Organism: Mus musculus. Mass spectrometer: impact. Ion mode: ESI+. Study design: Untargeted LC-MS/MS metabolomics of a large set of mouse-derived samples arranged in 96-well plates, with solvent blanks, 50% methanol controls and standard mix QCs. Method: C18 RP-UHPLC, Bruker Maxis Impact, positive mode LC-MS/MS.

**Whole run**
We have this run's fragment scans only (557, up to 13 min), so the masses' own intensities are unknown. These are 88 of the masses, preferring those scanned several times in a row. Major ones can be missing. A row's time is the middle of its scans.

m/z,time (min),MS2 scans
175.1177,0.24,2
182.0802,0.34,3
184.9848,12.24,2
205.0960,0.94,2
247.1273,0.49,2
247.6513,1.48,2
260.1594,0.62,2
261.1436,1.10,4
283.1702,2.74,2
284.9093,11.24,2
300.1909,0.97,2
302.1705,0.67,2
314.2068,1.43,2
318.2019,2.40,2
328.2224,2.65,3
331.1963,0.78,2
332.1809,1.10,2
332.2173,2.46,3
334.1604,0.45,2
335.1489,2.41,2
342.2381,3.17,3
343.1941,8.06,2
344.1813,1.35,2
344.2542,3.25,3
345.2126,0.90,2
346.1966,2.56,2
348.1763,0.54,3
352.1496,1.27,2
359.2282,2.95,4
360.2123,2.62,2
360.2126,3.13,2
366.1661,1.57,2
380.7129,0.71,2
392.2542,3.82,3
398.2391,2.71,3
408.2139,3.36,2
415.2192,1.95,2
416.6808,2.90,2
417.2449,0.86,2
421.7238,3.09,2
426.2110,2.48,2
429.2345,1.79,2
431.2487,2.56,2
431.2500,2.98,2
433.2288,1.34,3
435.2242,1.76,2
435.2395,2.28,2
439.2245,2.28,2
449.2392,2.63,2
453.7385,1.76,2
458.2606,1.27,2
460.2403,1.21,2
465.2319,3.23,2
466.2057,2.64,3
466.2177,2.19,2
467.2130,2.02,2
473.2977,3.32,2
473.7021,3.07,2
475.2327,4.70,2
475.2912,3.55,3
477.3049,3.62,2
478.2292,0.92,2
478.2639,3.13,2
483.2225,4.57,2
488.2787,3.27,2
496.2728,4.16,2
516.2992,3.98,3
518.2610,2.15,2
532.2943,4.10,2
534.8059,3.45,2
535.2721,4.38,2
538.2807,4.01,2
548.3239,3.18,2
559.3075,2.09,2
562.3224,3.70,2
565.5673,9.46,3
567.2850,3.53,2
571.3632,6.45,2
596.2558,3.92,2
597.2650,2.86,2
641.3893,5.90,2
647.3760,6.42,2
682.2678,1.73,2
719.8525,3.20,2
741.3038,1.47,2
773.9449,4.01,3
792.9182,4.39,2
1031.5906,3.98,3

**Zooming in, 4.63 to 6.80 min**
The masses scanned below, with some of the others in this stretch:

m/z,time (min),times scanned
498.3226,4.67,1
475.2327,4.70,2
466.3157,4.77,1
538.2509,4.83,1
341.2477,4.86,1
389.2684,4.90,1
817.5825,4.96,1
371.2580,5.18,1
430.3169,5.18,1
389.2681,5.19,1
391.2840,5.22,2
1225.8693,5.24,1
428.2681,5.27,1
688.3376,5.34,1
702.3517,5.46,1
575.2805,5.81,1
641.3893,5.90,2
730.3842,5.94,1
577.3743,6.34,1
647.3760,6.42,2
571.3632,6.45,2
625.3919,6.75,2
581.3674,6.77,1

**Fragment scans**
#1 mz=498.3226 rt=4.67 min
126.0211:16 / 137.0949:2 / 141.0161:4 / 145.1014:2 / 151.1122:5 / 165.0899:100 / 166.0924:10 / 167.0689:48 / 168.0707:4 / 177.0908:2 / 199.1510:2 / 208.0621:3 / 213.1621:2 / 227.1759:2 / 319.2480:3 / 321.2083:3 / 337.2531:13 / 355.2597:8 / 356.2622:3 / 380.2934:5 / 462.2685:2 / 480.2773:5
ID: Best ion formula, uncertain: C27H48NO5S+. (p = 0.67).
Structure candidates for C27H47NO5S [M+H]+, most likely first: CC(CCC(=O)NCCS(C)=O)C1CCC2C3C(O)CC4CC(O)CCC4(C)C3CC(O)C12C, p=55%; something else, p=45%
Fragment ions: 380.2934 C26H38NO+; 355.2597 C24H35O2+; 337.2531 C21H37OS+; 167.0689 C9H11O3+; 165.0899 C10H13O2+; 126.0211 C2H8NO3S+

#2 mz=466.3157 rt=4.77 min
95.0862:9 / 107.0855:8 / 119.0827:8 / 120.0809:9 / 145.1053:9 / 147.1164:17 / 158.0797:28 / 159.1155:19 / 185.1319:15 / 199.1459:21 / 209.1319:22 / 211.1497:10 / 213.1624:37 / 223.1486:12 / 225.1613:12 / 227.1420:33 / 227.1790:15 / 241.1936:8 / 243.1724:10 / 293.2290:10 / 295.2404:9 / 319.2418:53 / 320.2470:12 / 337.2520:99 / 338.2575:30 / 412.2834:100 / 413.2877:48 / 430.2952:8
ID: [M+H]+ of C26H43NO6, probably glycocholic acid, CC(CCC(=O)NCC(=O)O)C1CCC2C3C(O)CC4CC(O)CCC4(C)C3CC(O)C12C. (p = 0.88). Likely class: Steroids and steroid derivatives.
Structure candidates for C26H43NO6 [M+H]+, most likely first: glycocholic acid, CC(CCC(=O)NCC(=O)O)C1CCC2C3C(O)CC4CC(O)CCC4(C)C3CC(O)C12C, p=88%; something else, p=12%
Fragment ions: 412.2834 C26H38NO3+; 337.2520 C24H33O+; 293.2290 C15H33O5+; 243.1724 C17H23O+; 241.1936 C18H25+; 227.1790 C17H23+; 227.1420 C16H19O+; 225.1613 C17H21+; 213.1624 C16H21+; 209.1319 C16H17+; 199.1459 C15H19+; 185.1319 C14H17+; 159.1155 C12H15+; 158.0797 C7H12NO3+ from *C(C)CCC(=O)NCC(=O)O; 147.1164 C11H15+; 107.0855 C8H11+

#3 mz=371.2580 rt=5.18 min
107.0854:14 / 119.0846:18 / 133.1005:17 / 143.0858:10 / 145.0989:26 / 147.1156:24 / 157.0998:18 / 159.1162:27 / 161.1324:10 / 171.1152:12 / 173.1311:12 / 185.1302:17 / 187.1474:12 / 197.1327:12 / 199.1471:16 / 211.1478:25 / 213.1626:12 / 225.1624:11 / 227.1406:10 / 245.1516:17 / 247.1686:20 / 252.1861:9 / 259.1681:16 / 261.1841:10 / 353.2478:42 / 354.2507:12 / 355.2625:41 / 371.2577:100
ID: C24H35O3+; most likely C24H38O5 as [M+H-2H2O]+. No structure assigned. (p = 0.73). Likely class: Steroids and steroid derivatives.
Structure candidates for C24H38O5 [M+H-2H2O]+, most likely first: CC(CCC(=O)O)C1CCC2C3C(=CC(O)C12C)C1(C)CCC(O)CC1CC3O, p=12%; CC(CCC(=O)O)C1CCC2C3C(=O)C(O)C4CC(O)CCC4(C)C3CCC12C, p=10%; CC(CCC(=O)O)C1CCC2C3C(O)C=C4CC(O)CCC4(C)C3C(O)CC12C, p=3%; something else, p=75%
Fragment ions: 371.2577 C24H35O3+ precursor; 261.1841 C17H25O2+; 259.1681 C17H23O2+; 252.1861 C19H24+•; 247.1686 C16H23O2+; 245.1516 C16H21O2+; 227.1406 C16H19O+; 225.1624 C17H21+; 213.1626 C16H21+; 211.1478 C16H19+; 199.1471 C15H19+; 187.1474 C14H19+; 173.1311 C13H17+; 171.1152 C13H15+; 161.1324 C12H17+; 159.1162 C12H15+; 157.0998 C12H13+; 147.1156 C11H15+; 133.1005 C10H13+; 119.0846 C9H11+; 107.0854 C8H11+

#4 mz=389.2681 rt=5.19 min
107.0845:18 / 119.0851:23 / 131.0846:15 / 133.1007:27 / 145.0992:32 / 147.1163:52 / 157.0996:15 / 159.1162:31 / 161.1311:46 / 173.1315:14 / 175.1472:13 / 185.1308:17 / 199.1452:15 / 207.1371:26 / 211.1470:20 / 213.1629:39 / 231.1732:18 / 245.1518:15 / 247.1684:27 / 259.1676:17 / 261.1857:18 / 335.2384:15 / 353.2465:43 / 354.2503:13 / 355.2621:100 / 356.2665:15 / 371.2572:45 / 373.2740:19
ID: Comes out with scan 3, and the two masses fit one molecule, C24H38O5, as [M+H-2H2O]+ there and [M+H-H2O]+ here. So this ion is probably C24H37O4+.
Fragment ions: 371.2572 C24H35O3+; 353.2465 C24H33O2+; 259.1676 C17H23O2+; 247.1684 C16H23O2+; 245.1518 C16H21O2+; 231.1732 C16H23O+; 213.1629 C16H21+; 211.1470 C16H19+; 207.1371 C13H19O2+; 185.1308 C14H17+; 175.1472 C13H19+; 173.1315 C13H17+; 161.1311 C12H17+; 159.1162 C12H15+; 157.0996 C12H13+; 147.1163 C11H15+; 133.1007 C10H13+; 131.0846 C10H11+; 119.0851 C9H11+; 107.0845 C8H11+

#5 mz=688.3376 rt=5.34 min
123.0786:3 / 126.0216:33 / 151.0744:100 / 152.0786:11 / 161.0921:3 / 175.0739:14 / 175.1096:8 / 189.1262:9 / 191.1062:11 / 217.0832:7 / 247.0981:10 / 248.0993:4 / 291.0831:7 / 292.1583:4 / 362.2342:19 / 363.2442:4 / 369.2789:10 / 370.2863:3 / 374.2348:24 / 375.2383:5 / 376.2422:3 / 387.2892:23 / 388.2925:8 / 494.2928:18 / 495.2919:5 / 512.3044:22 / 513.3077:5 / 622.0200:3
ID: Best ion formula, uncertain: C33H54NO12S+. (p = 0.67).
Structure candidates for C33H53NO12S [M+H]+, most likely first: Cc1c(OC2OC(C(=O)O)C(O)C(O)C2O)cc2c(c1C)OC(C)(CCCC(C)CCCC(C)CCC(=O)NCCS(=O)(=O)O)CC2 (in silico), p=11%; something else, p=89%
Fragment ions: 512.3044 C23H46NO11+; 387.2892 C22H43O3S+; 374.2348 C19H36NO4S+; 369.2789 C22H41O2S+; 362.2342 C18H36NO4S+; 247.0981 C11H19O4S+; 191.1062 C12H15O2+; 189.1262 C13H17O+; 175.0739 C11H11O2+; 151.0744 C9H11O2+; 126.0216 C2H8NO3S+

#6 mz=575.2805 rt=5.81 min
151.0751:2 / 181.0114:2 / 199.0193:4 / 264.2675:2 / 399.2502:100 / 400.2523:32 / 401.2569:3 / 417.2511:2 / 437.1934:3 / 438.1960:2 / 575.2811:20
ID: Best ion formula, uncertain: C29H44NaO10+. This scan alone may not settle the call. (p = 0.72).
Fragment ions: 575.2811 C29H44NaO10+ precursor; 199.0193 C6H8NaO6+

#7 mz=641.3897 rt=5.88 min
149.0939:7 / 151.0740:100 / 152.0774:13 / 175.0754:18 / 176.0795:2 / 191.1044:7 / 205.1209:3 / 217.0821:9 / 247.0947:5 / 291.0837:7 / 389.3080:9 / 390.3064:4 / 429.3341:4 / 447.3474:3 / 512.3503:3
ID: Best ion formula, uncertain: C34H57O11+. Another ion of the same compound would help confirm this. (p = 0.80).
Fragment ions: 291.0837 C15H15O6+; 247.0947 C14H15O4+; 191.1044 C12H15O2+; 151.0740 C9H11O2+

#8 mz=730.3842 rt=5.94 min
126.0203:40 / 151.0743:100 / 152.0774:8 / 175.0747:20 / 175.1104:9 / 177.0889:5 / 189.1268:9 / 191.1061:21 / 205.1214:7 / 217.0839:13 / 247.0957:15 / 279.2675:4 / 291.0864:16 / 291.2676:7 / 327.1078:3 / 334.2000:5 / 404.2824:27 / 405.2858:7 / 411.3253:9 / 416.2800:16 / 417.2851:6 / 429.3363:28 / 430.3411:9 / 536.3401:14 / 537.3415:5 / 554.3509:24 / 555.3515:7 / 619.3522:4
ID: C36H60NO12S+; most likely C36H59NO12S as [M+H]+. No structure assigned. (p = 0.72).
Structure candidates for C36H59NO12S [M+H]+, most likely first: Cc1c(OC2OC(C(=O)O)C(O)C(O)C2O)cc2c(c1C)OC(C)(CCCC(C)CCCC(C)CCCC(C)C(=O)NCCS(=O)(=O)O)CC2 (in silico), p=17%; something else, p=83%
Fragment ions: 554.3509 C26H52NO11+; 536.3401 C26H50NO10+; 429.3363 C25H49O3S+; 416.2800 C22H42NO4S+; 404.2824 C21H42NO4S+; 334.2000 C19H28NO4+; 291.2676 C20H35O+; 291.0864 C12H19O6S+; 247.0957 C14H15O4+; 217.0839 C13H13O3+; 205.1214 C13H17O2+; 191.1061 C12H15O2+; 189.1268 C13H17O+; 177.0889 C11H13O2+; 175.1104 C12H15O+; 175.0747 C11H11O2+; 151.0743 C9H11O2+; 126.0203 C2H8NO3S+

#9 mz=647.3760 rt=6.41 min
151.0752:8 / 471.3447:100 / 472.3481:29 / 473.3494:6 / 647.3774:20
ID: C34H56NaO10+; most likely C34H56O10 as [M+Na]+. No structure assigned. (p = 0.87).
Fragment ions: 647.3774 C34H56NaO10+ precursor; 471.3447 C30H47O4+; 151.0752 C9H11O2+

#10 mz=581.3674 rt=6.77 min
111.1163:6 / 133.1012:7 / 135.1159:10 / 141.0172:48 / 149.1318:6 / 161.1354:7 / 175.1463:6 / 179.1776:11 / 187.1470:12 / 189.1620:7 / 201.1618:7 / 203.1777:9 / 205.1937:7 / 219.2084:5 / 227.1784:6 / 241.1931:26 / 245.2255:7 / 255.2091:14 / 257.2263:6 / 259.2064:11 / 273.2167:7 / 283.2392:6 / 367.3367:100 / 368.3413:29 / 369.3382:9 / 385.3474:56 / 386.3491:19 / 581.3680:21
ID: Low-mass fragments fit 149.1318 C11H17+, 135.1159 C10H15+, 133.1012 C10H13+, 111.1163 C8H15+.

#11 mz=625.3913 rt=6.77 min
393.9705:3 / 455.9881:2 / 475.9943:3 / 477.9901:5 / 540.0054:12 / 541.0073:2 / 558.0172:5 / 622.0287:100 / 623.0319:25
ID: Best ion formula, uncertain: C34H57O10+. The call may need more than this one scan. Some main peaks are unassigned, so the spectrum may be mixed.

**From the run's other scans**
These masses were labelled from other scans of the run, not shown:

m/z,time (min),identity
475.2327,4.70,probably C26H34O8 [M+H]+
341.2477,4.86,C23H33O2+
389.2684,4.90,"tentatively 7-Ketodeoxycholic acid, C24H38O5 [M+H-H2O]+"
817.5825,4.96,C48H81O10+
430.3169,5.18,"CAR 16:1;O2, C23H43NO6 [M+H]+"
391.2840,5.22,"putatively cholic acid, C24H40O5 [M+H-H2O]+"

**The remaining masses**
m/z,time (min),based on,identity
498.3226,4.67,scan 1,tentatively C27H48NO5S+
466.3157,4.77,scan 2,"likely glycocholic acid, C26H43NO6 [M+H]+"
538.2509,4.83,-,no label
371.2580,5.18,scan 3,probably C24H38O5 [M+H-2H2O]+
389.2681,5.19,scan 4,C24H37O4+
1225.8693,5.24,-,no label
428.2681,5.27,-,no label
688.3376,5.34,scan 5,tentatively C33H54NO12S+
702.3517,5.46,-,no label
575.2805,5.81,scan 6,tentatively C29H44NaO10+
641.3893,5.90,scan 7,tentatively C34H57O11+
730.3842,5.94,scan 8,probably C36H59NO12S [M+H]+
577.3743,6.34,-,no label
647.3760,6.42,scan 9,probably C34H56O10 [M+Na]+
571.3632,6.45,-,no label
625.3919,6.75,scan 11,tentatively C34H57O10+ (the spectrum may be mixed)
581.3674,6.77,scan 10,no label